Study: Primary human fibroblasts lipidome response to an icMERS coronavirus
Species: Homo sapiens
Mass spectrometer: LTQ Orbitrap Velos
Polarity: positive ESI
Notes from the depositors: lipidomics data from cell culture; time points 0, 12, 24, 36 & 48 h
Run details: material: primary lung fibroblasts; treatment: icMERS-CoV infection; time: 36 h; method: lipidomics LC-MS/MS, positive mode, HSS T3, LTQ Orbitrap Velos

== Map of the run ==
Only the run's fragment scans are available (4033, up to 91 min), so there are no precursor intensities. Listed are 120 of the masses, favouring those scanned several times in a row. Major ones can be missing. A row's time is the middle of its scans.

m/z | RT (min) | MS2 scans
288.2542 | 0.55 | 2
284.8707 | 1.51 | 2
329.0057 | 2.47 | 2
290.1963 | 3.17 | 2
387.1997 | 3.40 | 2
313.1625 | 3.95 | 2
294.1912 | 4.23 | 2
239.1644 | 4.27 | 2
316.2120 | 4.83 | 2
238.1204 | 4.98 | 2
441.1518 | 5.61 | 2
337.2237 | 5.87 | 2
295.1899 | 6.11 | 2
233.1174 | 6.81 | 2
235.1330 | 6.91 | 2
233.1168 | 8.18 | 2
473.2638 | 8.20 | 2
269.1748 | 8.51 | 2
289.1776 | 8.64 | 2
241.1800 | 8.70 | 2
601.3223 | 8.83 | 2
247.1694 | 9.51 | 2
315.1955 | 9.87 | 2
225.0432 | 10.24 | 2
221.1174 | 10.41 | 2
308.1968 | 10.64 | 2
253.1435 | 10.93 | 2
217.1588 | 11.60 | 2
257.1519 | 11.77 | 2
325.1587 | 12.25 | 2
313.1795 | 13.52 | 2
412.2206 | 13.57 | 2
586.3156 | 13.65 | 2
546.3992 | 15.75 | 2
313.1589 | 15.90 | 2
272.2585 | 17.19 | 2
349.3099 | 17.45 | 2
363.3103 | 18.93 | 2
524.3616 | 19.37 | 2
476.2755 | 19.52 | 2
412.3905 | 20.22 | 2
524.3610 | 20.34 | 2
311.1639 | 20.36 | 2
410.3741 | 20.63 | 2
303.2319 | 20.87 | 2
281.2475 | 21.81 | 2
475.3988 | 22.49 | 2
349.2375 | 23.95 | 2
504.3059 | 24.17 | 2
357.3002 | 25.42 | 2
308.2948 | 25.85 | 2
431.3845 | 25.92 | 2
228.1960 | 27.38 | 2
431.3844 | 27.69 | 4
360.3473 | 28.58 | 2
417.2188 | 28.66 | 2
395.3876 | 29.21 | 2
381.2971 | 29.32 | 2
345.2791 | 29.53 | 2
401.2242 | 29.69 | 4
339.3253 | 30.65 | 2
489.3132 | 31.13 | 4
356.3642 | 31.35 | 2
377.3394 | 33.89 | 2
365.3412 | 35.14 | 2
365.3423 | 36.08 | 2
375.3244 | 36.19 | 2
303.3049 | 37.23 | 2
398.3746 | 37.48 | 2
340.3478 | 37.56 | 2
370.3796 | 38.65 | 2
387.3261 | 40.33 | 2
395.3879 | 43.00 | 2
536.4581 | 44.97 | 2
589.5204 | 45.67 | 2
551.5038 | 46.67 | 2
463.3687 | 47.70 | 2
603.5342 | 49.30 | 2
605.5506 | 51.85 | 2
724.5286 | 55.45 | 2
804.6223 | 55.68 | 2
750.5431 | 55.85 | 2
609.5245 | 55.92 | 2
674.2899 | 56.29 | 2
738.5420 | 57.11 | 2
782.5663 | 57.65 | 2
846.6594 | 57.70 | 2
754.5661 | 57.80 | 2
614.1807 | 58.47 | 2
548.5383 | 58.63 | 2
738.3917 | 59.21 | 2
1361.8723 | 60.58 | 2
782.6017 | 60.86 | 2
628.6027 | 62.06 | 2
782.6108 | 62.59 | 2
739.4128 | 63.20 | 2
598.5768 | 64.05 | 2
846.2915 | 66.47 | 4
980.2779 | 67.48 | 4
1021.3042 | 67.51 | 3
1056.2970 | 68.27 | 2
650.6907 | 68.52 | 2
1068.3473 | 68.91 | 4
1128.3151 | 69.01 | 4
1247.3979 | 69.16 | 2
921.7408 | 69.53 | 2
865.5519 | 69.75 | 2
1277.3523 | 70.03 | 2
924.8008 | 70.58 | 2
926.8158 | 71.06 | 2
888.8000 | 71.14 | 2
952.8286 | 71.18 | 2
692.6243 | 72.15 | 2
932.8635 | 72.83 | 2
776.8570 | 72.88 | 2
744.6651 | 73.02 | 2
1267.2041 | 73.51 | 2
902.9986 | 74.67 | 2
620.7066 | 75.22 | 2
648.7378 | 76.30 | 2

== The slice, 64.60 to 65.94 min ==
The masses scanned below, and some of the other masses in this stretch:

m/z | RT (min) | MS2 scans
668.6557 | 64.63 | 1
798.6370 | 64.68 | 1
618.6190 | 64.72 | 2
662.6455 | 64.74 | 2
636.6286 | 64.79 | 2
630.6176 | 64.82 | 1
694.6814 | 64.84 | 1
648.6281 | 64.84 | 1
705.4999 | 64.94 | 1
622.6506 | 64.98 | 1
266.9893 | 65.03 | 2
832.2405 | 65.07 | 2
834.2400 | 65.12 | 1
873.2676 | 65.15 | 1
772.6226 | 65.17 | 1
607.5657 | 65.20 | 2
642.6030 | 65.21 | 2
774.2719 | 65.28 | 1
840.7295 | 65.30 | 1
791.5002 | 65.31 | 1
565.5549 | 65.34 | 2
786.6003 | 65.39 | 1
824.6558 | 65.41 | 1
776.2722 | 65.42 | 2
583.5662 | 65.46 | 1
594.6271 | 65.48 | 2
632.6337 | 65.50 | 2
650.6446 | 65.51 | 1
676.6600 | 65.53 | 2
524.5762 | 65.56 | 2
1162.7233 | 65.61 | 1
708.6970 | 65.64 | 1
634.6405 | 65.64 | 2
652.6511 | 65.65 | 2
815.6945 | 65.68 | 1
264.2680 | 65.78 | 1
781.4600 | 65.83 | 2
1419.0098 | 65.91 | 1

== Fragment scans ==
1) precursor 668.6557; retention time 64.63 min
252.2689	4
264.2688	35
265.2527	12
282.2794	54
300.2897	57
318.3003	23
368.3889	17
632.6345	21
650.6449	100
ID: Probably Cer 42:0;O3, C42H85NO4, as [M+H]+.
Assigned peaks:
  m/z 252.2689 C17H34N+
  m/z 264.2688 C18H34N+
  m/z 265.2527 C18H33O+
  m/z 282.2794 C18H36NO+
  m/z 300.2897 C18H38NO2+
  m/z 318.3003 C18H40NO3+
  m/z 368.3889 C24H50NO+
  m/z 632.6345 C42H82NO2+ loss of 2 H2O
  m/z 650.6449 C42H84NO3+ loss of H2O

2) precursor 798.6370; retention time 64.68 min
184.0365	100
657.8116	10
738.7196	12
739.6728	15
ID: Probably PC O-38:3, C46H88NO7P, as [M+H]+.
Assigned peaks:
  m/z 184.0365 C4H11NO5P+

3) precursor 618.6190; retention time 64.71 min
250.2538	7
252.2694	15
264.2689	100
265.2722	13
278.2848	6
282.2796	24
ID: Lipid: Cer 18:1;O2/23:0 (C41H81NO3, [M+H-H2O]+).
Assigned peaks:
  m/z 250.2538 C17H32N+
  m/z 252.2694 C17H34N+
  m/z 264.2689 C18H34N+
  m/z 278.2848 C19H36N+
  m/z 282.2796 C18H36NO+

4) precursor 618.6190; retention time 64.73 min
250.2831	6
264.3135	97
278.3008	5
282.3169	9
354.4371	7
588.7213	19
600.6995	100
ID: The ion is C41H80NO2+. This scan alone may not settle the call. Some main peaks are unassigned, so the spectrum may be mixed.

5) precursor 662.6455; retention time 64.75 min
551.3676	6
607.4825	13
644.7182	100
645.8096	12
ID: Reads as inorganic or metal-containing ion.

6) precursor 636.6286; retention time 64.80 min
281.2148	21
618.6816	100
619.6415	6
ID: Ion formula probably C41H82NO3+. Some main peaks are unassigned, so the spectrum may be mixed.

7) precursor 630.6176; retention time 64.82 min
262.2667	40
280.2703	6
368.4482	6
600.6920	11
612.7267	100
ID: Ion formula probably C42H80NO2+. This scan alone may not settle the call. Some main peaks are unassigned, so the spectrum may be mixed.

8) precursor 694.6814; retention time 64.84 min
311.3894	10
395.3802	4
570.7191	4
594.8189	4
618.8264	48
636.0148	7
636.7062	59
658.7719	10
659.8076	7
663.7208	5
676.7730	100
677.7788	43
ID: Reads as inorganic or metal-containing ion.

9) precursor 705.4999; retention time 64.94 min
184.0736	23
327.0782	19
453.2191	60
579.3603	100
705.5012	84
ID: Ion formula probably C45H70O4P+. This scan alone may not settle the call.
Assigned peaks:
  m/z 327.0782 C18H16O4P+
  m/z 453.2191 C27H34O4P+
  m/z 579.3603 C36H52O4P+
  m/z 705.5012 C45H70O4P+ (precursor)
Ranked candidates for C45H69O4P [M+H]+:
  tris(4-nonylphenyl) phosphate, CCCCCCCCCc1ccc(OP(=O)(Oc2ccc(CCCCCCCCC)cc2)Oc2ccc(CCCCCCCCC)cc2)cc1: 0.05
  tris(2-nonylphenyl) phosphate, CCCCCCCCCc1ccccc1OP(=O)(Oc1ccccc1CCCCCCCCC)Oc1ccccc1CCCCCCCCC: 0.05
  other: 0.90

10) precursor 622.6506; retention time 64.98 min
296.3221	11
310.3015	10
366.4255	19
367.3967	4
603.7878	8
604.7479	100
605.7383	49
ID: Reads as inorganic or metal-containing ion.

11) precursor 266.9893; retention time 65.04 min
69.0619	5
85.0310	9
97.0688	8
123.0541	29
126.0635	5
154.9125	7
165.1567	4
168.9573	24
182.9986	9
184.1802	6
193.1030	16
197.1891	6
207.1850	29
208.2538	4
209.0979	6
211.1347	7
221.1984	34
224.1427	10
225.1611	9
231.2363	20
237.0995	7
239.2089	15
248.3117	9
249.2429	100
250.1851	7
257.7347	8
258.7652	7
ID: Reads as inorganic or metal-containing ion. This scan alone may not settle the call.

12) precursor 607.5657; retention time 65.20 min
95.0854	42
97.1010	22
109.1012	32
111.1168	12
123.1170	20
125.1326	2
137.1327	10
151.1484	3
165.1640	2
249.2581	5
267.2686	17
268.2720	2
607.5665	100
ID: The ion is C39H75O4+. Class: Glycerolipids.
Assigned peaks:
  m/z 95.0854 C7H11+
  m/z 97.1010 C7H13+
  m/z 109.1012 C8H13+
  m/z 111.1168 C8H15+
  m/z 123.1170 C9H15+
  m/z 125.1326 C9H17+
  m/z 137.1327 C10H17+
  m/z 151.1484 C11H19+
  m/z 165.1640 C12H21+
  m/z 249.2581 C18H33+
  m/z 267.2686 C18H35O+
  m/z 607.5665 C39H75O4+ (precursor)

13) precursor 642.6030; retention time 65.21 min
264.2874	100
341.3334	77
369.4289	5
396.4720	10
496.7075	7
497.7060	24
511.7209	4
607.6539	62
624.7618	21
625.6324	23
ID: Ion formula probably C39H80NO5+. Some main peaks are unassigned, so the spectrum may be mixed.

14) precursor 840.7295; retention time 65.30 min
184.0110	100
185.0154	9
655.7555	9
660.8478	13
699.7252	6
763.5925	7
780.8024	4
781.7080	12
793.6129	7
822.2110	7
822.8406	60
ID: Ion formula probably C50H98NO8+. This scan alone may not settle the call. Some main peaks are unassigned, so the spectrum may be mixed.

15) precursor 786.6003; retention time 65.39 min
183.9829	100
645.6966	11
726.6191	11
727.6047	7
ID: Ion formula probably C44H85NO8P+. This scan alone may not settle the call. Some main peaks are unassigned, so the spectrum may be mixed.

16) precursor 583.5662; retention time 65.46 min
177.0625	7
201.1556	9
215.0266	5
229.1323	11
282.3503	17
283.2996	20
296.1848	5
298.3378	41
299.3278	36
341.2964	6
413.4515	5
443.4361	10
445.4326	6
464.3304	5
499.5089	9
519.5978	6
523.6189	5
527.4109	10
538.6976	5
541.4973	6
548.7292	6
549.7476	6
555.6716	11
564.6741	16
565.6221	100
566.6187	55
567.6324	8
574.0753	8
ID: Ion formula probably C37H75O4+. This scan alone may not settle the call. Some main peaks are unassigned, so the spectrum may be mixed.

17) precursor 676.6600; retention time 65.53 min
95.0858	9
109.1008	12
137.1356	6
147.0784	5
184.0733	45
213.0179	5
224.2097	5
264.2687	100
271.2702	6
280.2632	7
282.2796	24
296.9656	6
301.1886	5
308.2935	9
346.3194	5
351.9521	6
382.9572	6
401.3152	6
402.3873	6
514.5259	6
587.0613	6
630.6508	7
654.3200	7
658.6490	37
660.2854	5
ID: Fragments are those of a ceramide. Mass fits Cer 18:1;O2/26:1, C44H85NO3, as [M+H]+.
Assigned peaks:
  m/z 95.0858 C7H11+
  m/z 109.1008 C8H13+
  m/z 264.2687 C18H34N+
  m/z 280.2632 C18H34NO+
  m/z 282.2796 C18H36NO+
  m/z 308.2935 C20H38NO+
  m/z 658.6490 C44H84NO2+ loss of H2O

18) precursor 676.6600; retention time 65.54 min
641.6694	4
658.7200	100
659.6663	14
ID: Ion formula probably C44H86NO3+. Some main peaks are unassigned, so the spectrum may be mixed.

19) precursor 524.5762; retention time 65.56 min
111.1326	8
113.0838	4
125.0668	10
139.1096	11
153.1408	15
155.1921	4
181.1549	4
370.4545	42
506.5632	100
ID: Ion formula probably C35H74NO+.

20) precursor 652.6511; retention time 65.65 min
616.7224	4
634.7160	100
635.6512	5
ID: Reads as inorganic or metal-containing ion.

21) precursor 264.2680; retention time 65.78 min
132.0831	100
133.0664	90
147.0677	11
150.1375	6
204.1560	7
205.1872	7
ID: Ion formula probably C18H34N+. Possibly formed in the source. Some main peaks are unassigned, so the spectrum may be mixed.

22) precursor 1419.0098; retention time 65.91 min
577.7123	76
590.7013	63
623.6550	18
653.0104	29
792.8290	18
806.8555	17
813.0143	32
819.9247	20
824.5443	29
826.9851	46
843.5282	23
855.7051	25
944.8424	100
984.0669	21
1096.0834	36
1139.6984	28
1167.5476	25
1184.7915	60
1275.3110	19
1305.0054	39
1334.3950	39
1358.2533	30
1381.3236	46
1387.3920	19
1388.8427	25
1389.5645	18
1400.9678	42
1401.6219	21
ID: Ion formula probably C77H146NO17P2+. This scan alone may not settle the call.

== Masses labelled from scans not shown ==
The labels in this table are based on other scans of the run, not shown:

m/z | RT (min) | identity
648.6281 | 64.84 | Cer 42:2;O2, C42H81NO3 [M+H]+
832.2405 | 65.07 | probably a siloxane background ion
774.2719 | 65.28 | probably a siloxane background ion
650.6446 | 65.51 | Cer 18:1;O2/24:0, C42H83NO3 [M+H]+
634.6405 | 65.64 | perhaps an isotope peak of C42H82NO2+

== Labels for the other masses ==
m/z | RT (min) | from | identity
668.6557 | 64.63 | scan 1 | likely Cer 42:0;O3, C42H85NO4 [M+H]+
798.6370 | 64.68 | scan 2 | likely PC O-38:3, C46H88NO7P [M+H]+
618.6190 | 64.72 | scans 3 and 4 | Cer 18:1;O2/23:0, C41H81NO3 [M+H-H2O]+
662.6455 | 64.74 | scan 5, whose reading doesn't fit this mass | unknown
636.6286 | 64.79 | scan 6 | tentatively C41H82NO3+ (the spectrum may be mixed)
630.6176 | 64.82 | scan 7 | tentatively C42H80NO2+ (the spectrum may be mixed)
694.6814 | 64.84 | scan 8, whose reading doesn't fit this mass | unknown
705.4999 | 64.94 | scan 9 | tentatively C45H70O4P+
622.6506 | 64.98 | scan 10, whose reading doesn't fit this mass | unknown
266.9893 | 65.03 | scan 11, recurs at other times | probably an inorganic or metal-containing ion (perhaps background, or a peak's tail)
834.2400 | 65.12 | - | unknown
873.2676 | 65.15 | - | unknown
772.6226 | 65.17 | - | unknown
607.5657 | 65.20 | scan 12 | C39H75O4+
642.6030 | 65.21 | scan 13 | tentatively C39H80NO5+ (the spectrum may be mixed)
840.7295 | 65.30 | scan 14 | tentatively C50H98NO8+ (the spectrum may be mixed)
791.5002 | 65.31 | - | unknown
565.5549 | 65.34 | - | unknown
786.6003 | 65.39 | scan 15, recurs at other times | tentatively C44H85NO8P+ (the spectrum may be mixed) (perhaps background, or a peak's tail)
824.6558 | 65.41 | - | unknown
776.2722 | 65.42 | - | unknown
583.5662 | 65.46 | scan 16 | tentatively C37H75O4+ (the spectrum may be mixed)
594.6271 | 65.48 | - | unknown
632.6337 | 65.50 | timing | probably [M+H-H2O]+ of the molecule that gives 650.6446 (Cer 18:1;O2/24:0)
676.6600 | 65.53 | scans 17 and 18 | Cer 18:1;O2/26:1, C44H85NO3 [M+H]+
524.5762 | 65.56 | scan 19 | tentatively C35H74NO+
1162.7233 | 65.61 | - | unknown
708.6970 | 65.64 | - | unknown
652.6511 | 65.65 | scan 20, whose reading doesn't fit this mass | unknown
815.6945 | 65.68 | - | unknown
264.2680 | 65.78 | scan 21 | tentatively C18H34N+ (the spectrum may be mixed)
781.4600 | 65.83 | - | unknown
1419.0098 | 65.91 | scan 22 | tentatively C77H146NO17P2+

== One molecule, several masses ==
- At 65.51 min, 2 masses probably come from one molecule, Cer 18:1;O2/24:0 (C42H83NO3): 650.6446 [M+H]+ and 632.6337 [M+H-H2O]+.